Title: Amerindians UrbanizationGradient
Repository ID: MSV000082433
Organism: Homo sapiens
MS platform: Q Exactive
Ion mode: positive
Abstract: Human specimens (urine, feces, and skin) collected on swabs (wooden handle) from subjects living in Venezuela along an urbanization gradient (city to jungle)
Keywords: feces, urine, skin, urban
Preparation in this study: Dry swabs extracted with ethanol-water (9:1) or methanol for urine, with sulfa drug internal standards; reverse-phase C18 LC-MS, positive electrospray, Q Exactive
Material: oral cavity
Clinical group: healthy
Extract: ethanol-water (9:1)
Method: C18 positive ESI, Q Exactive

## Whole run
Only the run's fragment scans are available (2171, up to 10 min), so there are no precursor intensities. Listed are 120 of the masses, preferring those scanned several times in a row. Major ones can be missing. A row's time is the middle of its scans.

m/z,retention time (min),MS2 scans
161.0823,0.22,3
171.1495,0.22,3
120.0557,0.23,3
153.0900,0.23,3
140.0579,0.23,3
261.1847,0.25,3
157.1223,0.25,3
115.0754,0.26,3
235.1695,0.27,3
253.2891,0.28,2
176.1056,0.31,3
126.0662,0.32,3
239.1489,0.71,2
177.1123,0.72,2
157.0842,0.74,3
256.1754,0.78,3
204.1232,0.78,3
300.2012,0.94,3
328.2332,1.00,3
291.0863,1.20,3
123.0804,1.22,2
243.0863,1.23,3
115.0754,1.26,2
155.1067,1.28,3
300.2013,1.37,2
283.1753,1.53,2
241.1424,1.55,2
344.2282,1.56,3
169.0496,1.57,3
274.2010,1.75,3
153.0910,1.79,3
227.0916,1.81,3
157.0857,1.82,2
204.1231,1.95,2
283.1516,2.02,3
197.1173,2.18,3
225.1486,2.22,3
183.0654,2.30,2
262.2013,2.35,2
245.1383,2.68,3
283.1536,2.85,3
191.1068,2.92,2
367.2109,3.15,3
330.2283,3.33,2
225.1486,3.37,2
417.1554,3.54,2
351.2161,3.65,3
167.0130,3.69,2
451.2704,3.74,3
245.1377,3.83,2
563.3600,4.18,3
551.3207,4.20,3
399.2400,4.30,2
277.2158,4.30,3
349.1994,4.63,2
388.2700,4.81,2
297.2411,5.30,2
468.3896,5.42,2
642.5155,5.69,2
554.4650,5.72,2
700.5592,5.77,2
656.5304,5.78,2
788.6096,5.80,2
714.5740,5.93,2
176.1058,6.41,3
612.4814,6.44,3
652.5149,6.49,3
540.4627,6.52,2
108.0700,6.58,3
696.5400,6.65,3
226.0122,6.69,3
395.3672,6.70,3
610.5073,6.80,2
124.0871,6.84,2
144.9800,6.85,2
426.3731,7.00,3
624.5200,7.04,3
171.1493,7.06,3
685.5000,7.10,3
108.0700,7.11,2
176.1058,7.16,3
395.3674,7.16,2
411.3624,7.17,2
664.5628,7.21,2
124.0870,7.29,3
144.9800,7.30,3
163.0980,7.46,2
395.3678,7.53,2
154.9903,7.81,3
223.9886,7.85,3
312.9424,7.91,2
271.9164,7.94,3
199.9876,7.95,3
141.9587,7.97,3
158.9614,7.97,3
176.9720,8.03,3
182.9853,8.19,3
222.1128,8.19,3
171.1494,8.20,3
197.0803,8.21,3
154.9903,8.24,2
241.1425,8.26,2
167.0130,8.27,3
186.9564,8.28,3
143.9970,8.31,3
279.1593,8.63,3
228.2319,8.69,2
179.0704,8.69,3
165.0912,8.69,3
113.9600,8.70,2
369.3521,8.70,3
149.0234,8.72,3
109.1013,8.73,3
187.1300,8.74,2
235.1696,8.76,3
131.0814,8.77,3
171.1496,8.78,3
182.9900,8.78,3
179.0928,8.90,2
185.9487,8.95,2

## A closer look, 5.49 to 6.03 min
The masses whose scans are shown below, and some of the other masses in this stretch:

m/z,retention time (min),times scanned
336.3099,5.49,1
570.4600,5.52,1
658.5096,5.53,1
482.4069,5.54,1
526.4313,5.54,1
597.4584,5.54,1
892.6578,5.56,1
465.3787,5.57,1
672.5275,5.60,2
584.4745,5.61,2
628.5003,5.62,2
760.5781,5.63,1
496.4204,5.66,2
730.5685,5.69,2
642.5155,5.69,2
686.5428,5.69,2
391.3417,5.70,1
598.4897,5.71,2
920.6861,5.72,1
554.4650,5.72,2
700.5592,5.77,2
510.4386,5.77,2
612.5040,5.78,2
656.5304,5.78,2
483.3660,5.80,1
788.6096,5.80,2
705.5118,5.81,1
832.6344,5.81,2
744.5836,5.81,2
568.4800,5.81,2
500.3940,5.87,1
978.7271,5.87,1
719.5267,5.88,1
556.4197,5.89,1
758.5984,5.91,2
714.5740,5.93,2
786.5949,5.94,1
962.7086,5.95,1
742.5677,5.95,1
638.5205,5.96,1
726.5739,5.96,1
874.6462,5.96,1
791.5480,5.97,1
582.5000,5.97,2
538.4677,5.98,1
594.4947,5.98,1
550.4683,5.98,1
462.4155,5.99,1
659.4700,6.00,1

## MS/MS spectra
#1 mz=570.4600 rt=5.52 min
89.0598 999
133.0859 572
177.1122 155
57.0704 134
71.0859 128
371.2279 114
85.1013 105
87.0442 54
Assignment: Likely formula C29H60O9 ([M+NH4]+, ion C29H64NO9+). (p = 0.94). Likely class: Organooxygen compounds.
Peak assignments: 57.0704 = C4H9+ | 71.0859 = C5H11+ | 85.1013 = C6H13+ | 87.0442 = C4H7O2+ | 89.0598 = C4H9O2+ | 177.1122 = C8H17O4+ | 371.2279 = C16H35O9+
Candidates for C29H60O9 [M+NH4]+, with the chance of each: CCCCCCCCCCCC(C)OCCOCCOCCOCCOCCOCCOCCOCCO: 26% | CCCCCCCCCCCCCOCCOCCOCCOCCOCCOCCOCCOCCO: 14% | CCCCCCCCCCC(CC)OCCOCCOCCOCCOCCOCCOCCOCCO (in silico): 4% | CCCCCCC(CCCCCC)OCCOCCOCCOCCOCCOCCOCCOCCO (in silico): 3% | other: 53%

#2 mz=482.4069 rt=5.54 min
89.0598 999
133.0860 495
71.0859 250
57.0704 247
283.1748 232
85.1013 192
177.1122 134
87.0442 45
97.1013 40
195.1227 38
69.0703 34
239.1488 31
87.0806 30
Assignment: Likely formula C25H52O7 ([M+NH4]+, ion C25H56NO7+). (p = 0.99). Likely class: Organooxygen compounds.
Peak assignments: 57.0704 = C4H9+ | 71.0859 = C5H11+ | 85.1013 = C6H13+ | 87.0442 = C4H7O2+ | 97.1013 = C7H13+ | 283.1748 = C12H27O7+

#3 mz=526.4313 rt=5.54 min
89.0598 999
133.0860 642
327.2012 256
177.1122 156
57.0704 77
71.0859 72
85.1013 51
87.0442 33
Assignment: Likely formula C27H56O8 ([M+NH4]+, ion C27H60NO8+). (p = 0.99). Likely class: Organooxygen compounds.
Peak assignments: 57.0704 = C4H9+ | 71.0859 = C5H11+ | 85.1013 = C6H13+ | 327.2012 = C14H31O8+
Candidates for C27H56O8 [M+NH4]+, with the chance of each: CCCCCCCCCCCCCOCCOCCOCCOCCOCCOCCOCCO: 19% | CCCCCCCCCCCC(C)OCCOCCOCCOCCOCCOCCOCCO (in silico): 10% | other: 71%

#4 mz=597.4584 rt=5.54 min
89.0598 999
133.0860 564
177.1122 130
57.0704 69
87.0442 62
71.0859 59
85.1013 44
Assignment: Composition C31H65O10+; not identified further. (p = 0.99). Likely class: Organooxygen compounds.
Peak assignments: 57.0704 = C4H9+ | 71.0859 = C5H11+ | 85.1013 = C6H13+ | 87.0442 = C4H7O2+ | 89.0598 = C4H9O2+ | 177.1122 = C8H17O4+

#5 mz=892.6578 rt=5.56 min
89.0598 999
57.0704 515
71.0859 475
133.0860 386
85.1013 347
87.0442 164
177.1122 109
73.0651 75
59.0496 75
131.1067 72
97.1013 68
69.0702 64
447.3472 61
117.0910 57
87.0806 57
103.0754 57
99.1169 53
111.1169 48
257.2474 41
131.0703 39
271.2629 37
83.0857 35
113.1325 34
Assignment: Likely formula C44H90O16 ([M+NH4]+, ion C44H94NO16+). (p = 0.93). Likely class: Organooxygen compounds.
Peak assignments: 57.0704 = C4H9+ | 59.0496 = C3H7O+ | 69.0702 = C5H9+ | 71.0859 = C5H11+ | 73.0651 = C4H9O+ | 85.1013 = C6H13+ | 87.0442 = C4H7O2+ | 87.0806 = C5H11O+ | 89.0598 = C4H9O2+ | 97.1013 = C7H13+ | 99.1169 = C7H15+ | 103.0754 = C5H11O2+ | 111.1169 = C8H15+ | 117.0910 = C6H13O2+ | 131.1067 = C7H15O2+ | 177.1122 = C8H17O4+ | 257.2474 = C16H33O2+ | 447.3472 = C28H47O4+

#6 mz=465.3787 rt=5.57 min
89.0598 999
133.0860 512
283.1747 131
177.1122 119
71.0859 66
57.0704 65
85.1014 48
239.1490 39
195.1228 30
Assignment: Appears at about the same time as scan 2, and the two masses fit one molecule, C25H52O7, as [M+NH4]+ there and [M+H]+ here. That would make the ion C25H53O7+.
Peak assignments: 57.0704 = C4H9+ | 71.0859 = C5H11+ | 85.1014 = C6H13+ | 283.1747 = C12H27O7+
Candidates for C25H52O7 [M+H]+, with the chance of each: CCCCCCCCCCCCCOCCOCCOCCOCCOCCOCCO: 18% | CCCCCCCCCCCC(C)OCCOCCOCCOCCOCCOCCO (in silico): 9% | other: 73%

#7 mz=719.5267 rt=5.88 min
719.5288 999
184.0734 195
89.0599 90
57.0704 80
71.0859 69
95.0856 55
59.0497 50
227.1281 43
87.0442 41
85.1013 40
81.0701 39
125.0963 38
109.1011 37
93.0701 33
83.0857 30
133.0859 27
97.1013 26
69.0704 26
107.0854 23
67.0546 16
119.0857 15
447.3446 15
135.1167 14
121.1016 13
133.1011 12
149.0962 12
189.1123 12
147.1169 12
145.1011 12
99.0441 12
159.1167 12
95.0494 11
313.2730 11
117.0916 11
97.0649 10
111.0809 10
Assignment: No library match. No confident formula. By mass alone: 159.1167 C12H15+, 147.1169 C11H15+, 145.1011 C11H13+, 135.1167 C10H15+, 119.0857 C9H11+, 117.0916 C6H13O2+, 111.0809 C7H11O+, 109.1011 C8H13+, 107.0854 C8H11+, 97.1013 C7H13+, 95.0856 C7H11+, 95.0494 C6H7O+, 93.0701 C7H9+, 89.0599 C4H9O2+, 87.0442 C4H7O2+, 85.1013 C6H13+, 83.0857 C6H11+, 81.0701 C6H9+, 71.0859 C5H11+, 69.0704 C5H9+, 67.0546 C5H7+, 59.0497 C3H7O+, 57.0704 C4H9+. Often a marker: 89.0599 (polyethylene glycol unit); isomers are possible.

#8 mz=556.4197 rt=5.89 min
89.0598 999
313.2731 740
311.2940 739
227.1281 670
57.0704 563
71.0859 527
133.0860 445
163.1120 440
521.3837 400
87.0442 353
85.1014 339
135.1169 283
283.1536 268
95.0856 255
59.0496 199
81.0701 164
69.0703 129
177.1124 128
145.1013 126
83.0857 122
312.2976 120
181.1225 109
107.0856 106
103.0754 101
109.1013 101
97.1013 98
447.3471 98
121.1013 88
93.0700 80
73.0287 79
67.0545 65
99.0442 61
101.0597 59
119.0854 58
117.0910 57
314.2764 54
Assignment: Likely formula C31H54O7 ([M+NH4]+, ion C31H58NO7+). (p = 0.92). Likely class: Glycerolipids. This scan alone may not settle the call.
Peak assignments: 57.0704 = C4H9+ | 59.0496 = C3H7O+ | 67.0545 = C5H7+ | 69.0703 = C5H9+ | 71.0859 = C5H11+ | 73.0287 = C3H5O2+ | 81.0701 = C6H9+ | 83.0857 = C6H11+ | 85.1014 = C6H13+ | 87.0442 = C4H7O2+ | 93.0700 = C7H9+ | 95.0856 = C7H11+ | 97.1013 = C7H13+ | 99.0442 = C5H7O2+ | 101.0597 = C5H9O2+ | 103.0754 = C5H11O2+ | 107.0856 = C8H11+ | 109.1013 = C8H13+ | 117.0910 = C6H13O2+ | 119.0854 = C9H11+ | 135.1169 = C10H15+ | 145.1013 = C11H13+ | 163.1120 = C11H15O+ | 181.1225 = C11H17O2+ | 227.1281 = C12H19O4+ | 283.1536 = C15H23O5+ | 311.2940 = C20H39O2+ | 313.2731 = C19H37O3+ | 447.3471 = C28H47O4+ | 521.3837 = C31H53O6+

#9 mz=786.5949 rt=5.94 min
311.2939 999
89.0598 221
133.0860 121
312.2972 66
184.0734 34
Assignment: Tentatively CCCCCCCCCCCCCCCCCC(=O)OCCOCCOCCOCCOCCOCCOCCOCCOCCOCCOCCO or a related isomer (C40H80O13, [M+NH4]+). (p = 0.68). Likely class: Fatty Acyls.
Peak assignments: 89.0598 = C4H9O2+ | 311.2939 = C20H39O2+

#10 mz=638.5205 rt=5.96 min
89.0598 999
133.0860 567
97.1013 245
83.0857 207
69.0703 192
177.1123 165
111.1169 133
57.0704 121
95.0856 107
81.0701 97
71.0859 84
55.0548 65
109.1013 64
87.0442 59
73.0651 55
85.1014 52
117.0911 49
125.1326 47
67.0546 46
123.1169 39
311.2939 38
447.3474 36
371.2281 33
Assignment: Tentatively CCCCCCCCC=CCCCCCCCCOCCOCCOCCOCCOCCOCCOCCOCCO or a related isomer (C34H68O9, [M+NH4]+). (p = 0.53).
Peak assignments: 55.0548 = C4H7+ | 57.0704 = C4H9+ | 67.0546 = C5H7+ | 69.0703 = C5H9+ | 71.0859 = C5H11+ | 73.0651 = C4H9O+ | 81.0701 = C6H9+ | 83.0857 = C6H11+ | 85.1014 = C6H13+ | 87.0442 = C4H7O2+ | 95.0856 = C7H11+ | 97.1013 = C7H13+ | 109.1013 = C8H13+ | 111.1169 = C8H15+ | 117.0911 = C6H13O2+ | 125.1326 = C9H17+

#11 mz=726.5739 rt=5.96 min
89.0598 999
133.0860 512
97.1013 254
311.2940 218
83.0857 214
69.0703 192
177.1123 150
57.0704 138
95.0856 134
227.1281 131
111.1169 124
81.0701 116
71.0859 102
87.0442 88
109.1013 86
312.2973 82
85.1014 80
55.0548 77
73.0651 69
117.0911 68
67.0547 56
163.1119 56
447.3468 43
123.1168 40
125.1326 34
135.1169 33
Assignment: Tentatively CCCCCCCCC=CCCCCCCCCOCCOCCOCCOCCOCCOCCOCCOCCOCCOCCO or a related isomer (C38H76O11, [M+NH4]+). (p = 0.62).
Peak assignments: 55.0548 = C4H7+ | 57.0704 = C4H9+ | 67.0547 = C5H7+ | 69.0703 = C5H9+ | 71.0859 = C5H11+ | 73.0651 = C4H9O+ | 81.0701 = C6H9+ | 83.0857 = C6H11+ | 85.1014 = C6H13+ | 87.0442 = C4H7O2+ | 95.0856 = C7H11+ | 97.1013 = C7H13+ | 109.1013 = C8H13+ | 111.1169 = C8H15+ | 117.0911 = C6H13O2+ | 163.1119 = C11H15O+ | 227.1281 = C12H19O4+ | 311.2940 = C20H39O2+

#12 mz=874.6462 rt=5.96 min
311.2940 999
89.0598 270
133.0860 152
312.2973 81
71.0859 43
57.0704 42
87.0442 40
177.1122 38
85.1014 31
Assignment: Likely formula C44H88O15 ([M+NH4]+, ion C44H92NO15+). (p = 0.88).
Peak assignments: 57.0704 = C4H9+ | 71.0859 = C5H11+ | 87.0442 = C4H7O2+ | 89.0598 = C4H9O2+ | 311.2940 = C20H39O2+
Candidates for C44H88O15 [M+NH4]+, with the chance of each: CCCCCCCCCCCCCCCCCC(=O)OCCOCCOCCOCCOCCOCCOCCOCCOCCOCCOCCOCCOCCO (in silico): 22% | other: 78%

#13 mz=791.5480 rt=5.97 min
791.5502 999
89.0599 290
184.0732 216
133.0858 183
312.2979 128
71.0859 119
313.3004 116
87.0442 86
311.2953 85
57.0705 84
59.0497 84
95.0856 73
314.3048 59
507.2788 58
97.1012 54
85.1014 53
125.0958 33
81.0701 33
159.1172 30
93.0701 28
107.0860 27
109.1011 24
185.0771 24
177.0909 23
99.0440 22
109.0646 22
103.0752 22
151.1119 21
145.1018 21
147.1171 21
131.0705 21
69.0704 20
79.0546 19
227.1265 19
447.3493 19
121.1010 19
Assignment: Appears at about the same time as scan 9, and the two masses fit one molecule, C40H80O13, as [M+NH4]+ there and [M+Na]+ here. Going by this scan only: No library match. No confident formula. By mass alone: 159.1172 C12H15+, 147.1171 C11H15+, 145.1018 C11H13+, 131.0705 C6H11O3+, 109.1011 C8H13+, 107.0860 C8H11+, 97.1012 C7H13+, 95.0856 C7H11+, 93.0701 C7H9+, 89.0599 C4H9O2+, 87.0442 C4H7O2+, 85.1014 C6H13+, 81.0701 C6H9+, 79.0546 C6H7+, 71.0859 C5H11+, 69.0704 C5H9+, 59.0497 C3H7O+, 57.0705 C4H9+. Often a marker: 89.0599 (polyethylene glycol unit); isomers are possible.

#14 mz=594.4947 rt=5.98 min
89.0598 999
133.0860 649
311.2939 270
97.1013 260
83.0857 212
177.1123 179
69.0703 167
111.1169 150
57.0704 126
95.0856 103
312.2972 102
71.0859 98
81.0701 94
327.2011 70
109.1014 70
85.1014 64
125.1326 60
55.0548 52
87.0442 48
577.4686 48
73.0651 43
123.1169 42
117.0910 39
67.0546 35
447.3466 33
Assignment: Tentatively CCCCCCCCC=CCCCCCCCCOCCOCCOCCOCCOCCOCCOCCO or a related isomer (C32H64O8, [M+NH4]+). (p = 0.59). Likely class: Organooxygen compounds.
Peak assignments: 55.0548 = C4H7+ | 57.0704 = C4H9+ | 69.0703 = C5H9+ | 71.0859 = C5H11+ | 73.0651 = C4H9O+ | 81.0701 = C6H9+ | 83.0857 = C6H11+ | 85.1014 = C6H13+ | 87.0442 = C4H7O2+ | 95.0856 = C7H11+ | 97.1013 = C7H13+ | 109.1014 = C8H13+ | 111.1169 = C8H15+ | 123.1169 = C9H15+ | 125.1326 = C9H17+ | 311.2939 = C20H39O2+ | 327.2011 = C14H31O8+ | 577.4686 = C32H65O8+

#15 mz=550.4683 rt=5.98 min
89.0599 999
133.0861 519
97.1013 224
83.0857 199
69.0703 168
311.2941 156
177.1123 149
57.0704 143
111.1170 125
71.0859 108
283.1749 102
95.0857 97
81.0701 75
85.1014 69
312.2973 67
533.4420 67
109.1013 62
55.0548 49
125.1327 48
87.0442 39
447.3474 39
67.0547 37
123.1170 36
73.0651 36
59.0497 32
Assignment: Tentatively CCCCCCCCC=CCCCCCCCCOCCOCCOCCOCCOCCOCCO or a related isomer (C30H60O7, [M+NH4]+). (p = 0.62).
Peak assignments: 55.0548 = C4H7+ | 57.0704 = C4H9+ | 69.0703 = C5H9+ | 71.0859 = C5H11+ | 81.0701 = C6H9+ | 83.0857 = C6H11+ | 85.1014 = C6H13+ | 95.0857 = C7H11+ | 97.1013 = C7H13+ | 109.1013 = C8H13+ | 111.1170 = C8H15+ | 125.1327 = C9H17+ | 283.1749 = C12H27O7+ | 533.4420 = C30H61O7+

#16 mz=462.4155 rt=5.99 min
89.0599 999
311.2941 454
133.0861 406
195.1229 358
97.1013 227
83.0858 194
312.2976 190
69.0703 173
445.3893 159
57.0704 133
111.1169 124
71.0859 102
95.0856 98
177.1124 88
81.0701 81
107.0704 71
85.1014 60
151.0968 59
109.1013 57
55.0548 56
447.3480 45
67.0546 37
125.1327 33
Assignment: Tentatively 2-[2-[2-(2-octadec-9-enoxyethoxy)ethoxy]ethoxy]ethanol, CCCCCCCCC=CCCCCCCCCOCCOCCOCCOCCO or a related isomer (C26H52O5, [M+NH4]+). (p = 0.66). Likely class: Organooxygen compounds.
Peak assignments: 55.0548 = C4H7+ | 57.0704 = C4H9+ | 69.0703 = C5H9+ | 71.0859 = C5H11+ | 81.0701 = C6H9+ | 83.0858 = C6H11+ | 85.1014 = C6H13+ | 95.0856 = C7H11+ | 97.1013 = C7H13+ | 107.0704 = C4H11O3+ | 109.1013 = C8H13+ | 111.1169 = C8H15+ | 151.0968 = C6H15O4+ | 195.1229 = C8H19O5+ | 445.3893 = C26H53O5+

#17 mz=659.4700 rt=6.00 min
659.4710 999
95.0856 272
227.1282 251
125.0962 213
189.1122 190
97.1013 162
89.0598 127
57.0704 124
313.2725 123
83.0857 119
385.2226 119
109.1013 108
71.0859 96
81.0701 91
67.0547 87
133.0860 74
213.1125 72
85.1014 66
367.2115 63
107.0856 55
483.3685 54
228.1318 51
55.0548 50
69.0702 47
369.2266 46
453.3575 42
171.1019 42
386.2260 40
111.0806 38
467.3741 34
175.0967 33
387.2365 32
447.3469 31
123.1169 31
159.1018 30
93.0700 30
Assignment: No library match. Formula candidates: C36H67O10+ 0.12. By mass alone: 171.1019 C9H15O3+, 159.1018 C8H15O3+, 123.1169 C9H15+, 109.1013 C8H13+, 107.0856 C8H11+, 97.1013 C7H13+, 95.0856 C7H11+, 93.0700 C7H9+, 89.0598 C4H9O2+, 85.1014 C6H13+, 83.0857 C6H11+, 81.0701 C6H9+, 71.0859 C5H11+, 69.0702 C5H9+, 67.0547 C5H7+, 57.0704 C4H9+, 55.0548 C4H7+. Often a marker: 89.0598 (polyethylene glycol unit); isomers are possible.

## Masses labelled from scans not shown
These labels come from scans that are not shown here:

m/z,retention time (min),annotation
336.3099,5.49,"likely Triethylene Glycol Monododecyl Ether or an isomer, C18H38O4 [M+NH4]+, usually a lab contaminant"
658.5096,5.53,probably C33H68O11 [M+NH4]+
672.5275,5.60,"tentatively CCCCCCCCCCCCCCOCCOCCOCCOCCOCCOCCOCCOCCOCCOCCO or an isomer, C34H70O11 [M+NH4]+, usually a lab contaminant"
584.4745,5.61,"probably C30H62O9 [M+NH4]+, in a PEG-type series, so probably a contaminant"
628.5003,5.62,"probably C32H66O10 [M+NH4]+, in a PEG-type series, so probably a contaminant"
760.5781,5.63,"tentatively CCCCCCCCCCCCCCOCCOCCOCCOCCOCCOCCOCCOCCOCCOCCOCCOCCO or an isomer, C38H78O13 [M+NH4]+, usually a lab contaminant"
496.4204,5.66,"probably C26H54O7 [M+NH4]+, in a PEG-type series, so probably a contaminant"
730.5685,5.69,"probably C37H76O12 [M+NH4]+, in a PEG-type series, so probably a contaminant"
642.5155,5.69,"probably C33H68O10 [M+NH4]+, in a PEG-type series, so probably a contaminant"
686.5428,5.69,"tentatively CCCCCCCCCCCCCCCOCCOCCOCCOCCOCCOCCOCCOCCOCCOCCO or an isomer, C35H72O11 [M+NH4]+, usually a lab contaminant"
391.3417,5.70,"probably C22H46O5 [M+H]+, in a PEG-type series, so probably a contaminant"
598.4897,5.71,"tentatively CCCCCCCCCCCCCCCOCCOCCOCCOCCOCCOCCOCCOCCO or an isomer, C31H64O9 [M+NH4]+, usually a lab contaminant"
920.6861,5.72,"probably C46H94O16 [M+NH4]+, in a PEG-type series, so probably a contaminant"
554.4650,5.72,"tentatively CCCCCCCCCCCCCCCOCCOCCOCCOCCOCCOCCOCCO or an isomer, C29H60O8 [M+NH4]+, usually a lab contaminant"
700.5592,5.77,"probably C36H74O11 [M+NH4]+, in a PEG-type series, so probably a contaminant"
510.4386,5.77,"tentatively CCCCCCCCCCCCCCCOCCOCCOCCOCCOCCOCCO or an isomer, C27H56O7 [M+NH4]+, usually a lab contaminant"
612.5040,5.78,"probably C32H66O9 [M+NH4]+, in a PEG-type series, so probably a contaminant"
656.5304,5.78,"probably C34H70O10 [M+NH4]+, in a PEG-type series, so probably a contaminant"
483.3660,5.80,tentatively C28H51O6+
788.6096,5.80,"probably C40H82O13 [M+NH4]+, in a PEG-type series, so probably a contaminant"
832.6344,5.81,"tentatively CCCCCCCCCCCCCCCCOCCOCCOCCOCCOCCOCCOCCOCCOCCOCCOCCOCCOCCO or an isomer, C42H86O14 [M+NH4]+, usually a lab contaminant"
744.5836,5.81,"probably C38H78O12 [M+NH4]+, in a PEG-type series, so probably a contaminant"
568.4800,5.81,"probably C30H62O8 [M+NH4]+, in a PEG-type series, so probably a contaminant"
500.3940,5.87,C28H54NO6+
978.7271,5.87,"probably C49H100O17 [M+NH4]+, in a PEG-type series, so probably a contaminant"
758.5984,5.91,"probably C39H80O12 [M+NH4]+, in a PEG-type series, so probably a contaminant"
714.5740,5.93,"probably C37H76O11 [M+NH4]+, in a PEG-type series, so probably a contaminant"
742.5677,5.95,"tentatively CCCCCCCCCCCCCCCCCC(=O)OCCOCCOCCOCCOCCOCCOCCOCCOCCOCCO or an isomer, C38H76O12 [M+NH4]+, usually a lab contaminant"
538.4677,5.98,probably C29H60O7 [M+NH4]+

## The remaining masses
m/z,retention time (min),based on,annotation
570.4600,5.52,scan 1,probably C29H60O9 [M+NH4]+
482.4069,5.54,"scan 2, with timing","probably [M+NH4]+ of the molecule that gives 465.3787 (C25H52O7), in a PEG-type series, so probably a contaminant"
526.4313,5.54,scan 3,probably C27H56O8 [M+NH4]+
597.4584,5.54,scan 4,"C31H65O10+, in a PEG-type series, so probably a contaminant"
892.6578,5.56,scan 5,"probably C44H90O16 [M+NH4]+, in a PEG-type series, so probably a contaminant"
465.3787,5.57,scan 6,"probably C25H52O7 [M+H]+, in a PEG-type series, so probably a contaminant"
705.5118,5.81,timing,"probably [M+Na]+ of the molecule that gives 700.5592 (C36H74O11), in a PEG-type series, so probably a contaminant"
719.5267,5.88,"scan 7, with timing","probably [M+Na]+ of the molecule that gives 714.5740 (C37H76O11), in a PEG-type series, so probably a contaminant"
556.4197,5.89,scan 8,probably C31H54O7 [M+NH4]+
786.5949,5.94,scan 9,"tentatively CCCCCCCCCCCCCCCCCC(=O)OCCOCCOCCOCCOCCOCCOCCOCCOCCOCCOCCO or an isomer, C40H80O13 [M+NH4]+, usually a lab contaminant"
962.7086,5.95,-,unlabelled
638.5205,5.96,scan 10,"tentatively CCCCCCCCC=CCCCCCCCCOCCOCCOCCOCCOCCOCCOCCOCCO or an isomer, C34H68O9 [M+NH4]+, usually a lab contaminant"
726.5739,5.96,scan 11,"tentatively CCCCCCCCC=CCCCCCCCCOCCOCCOCCOCCOCCOCCOCCOCCOCCOCCO or an isomer, C38H76O11 [M+NH4]+, usually a lab contaminant"
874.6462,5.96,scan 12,probably C44H88O15 [M+NH4]+
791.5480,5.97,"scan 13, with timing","probably [M+Na]+ of the molecule that gives 786.5949 (C40H80O13), usually a lab contaminant"
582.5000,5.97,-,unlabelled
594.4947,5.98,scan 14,"tentatively CCCCCCCCC=CCCCCCCCCOCCOCCOCCOCCOCCOCCOCCO or an isomer, C32H64O8 [M+NH4]+, usually a lab contaminant"
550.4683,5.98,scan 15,"tentatively CCCCCCCCC=CCCCCCCCCOCCOCCOCCOCCOCCOCCO or an isomer, C30H60O7 [M+NH4]+, usually a lab contaminant"
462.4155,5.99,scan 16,"tentatively 2-[2-[2-(2-octadec-9-enoxyethoxy)ethoxy]ethoxy]ethanol or an isomer, C26H52O5 [M+NH4]+, usually a lab contaminant"
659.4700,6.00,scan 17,unlabelled

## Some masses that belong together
- At 5.57 min, 2 masses probably come from one molecule, C25H52O7, in a PEG-type series, so probably a contaminant: 465.3787 [M+H]+ and 482.4069 [M+NH4]+.
- At 5.77 min, 2 masses probably come from one molecule, C36H74O11, in a PEG-type series, so probably a contaminant: 700.5592 [M+NH4]+ and 705.5118 [M+Na]+.
- At 5.93 min, 2 masses probably come from one molecule, C37H76O11, in a PEG-type series, so probably a contaminant: 714.5740 [M+NH4]+ and 719.5267 [M+Na]+.
- At 5.94 min, 2 masses probably come from one molecule, tentatively CCCCCCCCCCCCCCCCCC(=O)OCCOCCOCCOCCOCCOCCOCCOCCOCCOCCOCCO or an isomer (C40H80O13), usually a lab contaminant: 786.5949 [M+NH4]+ and 791.5480 [M+Na]+.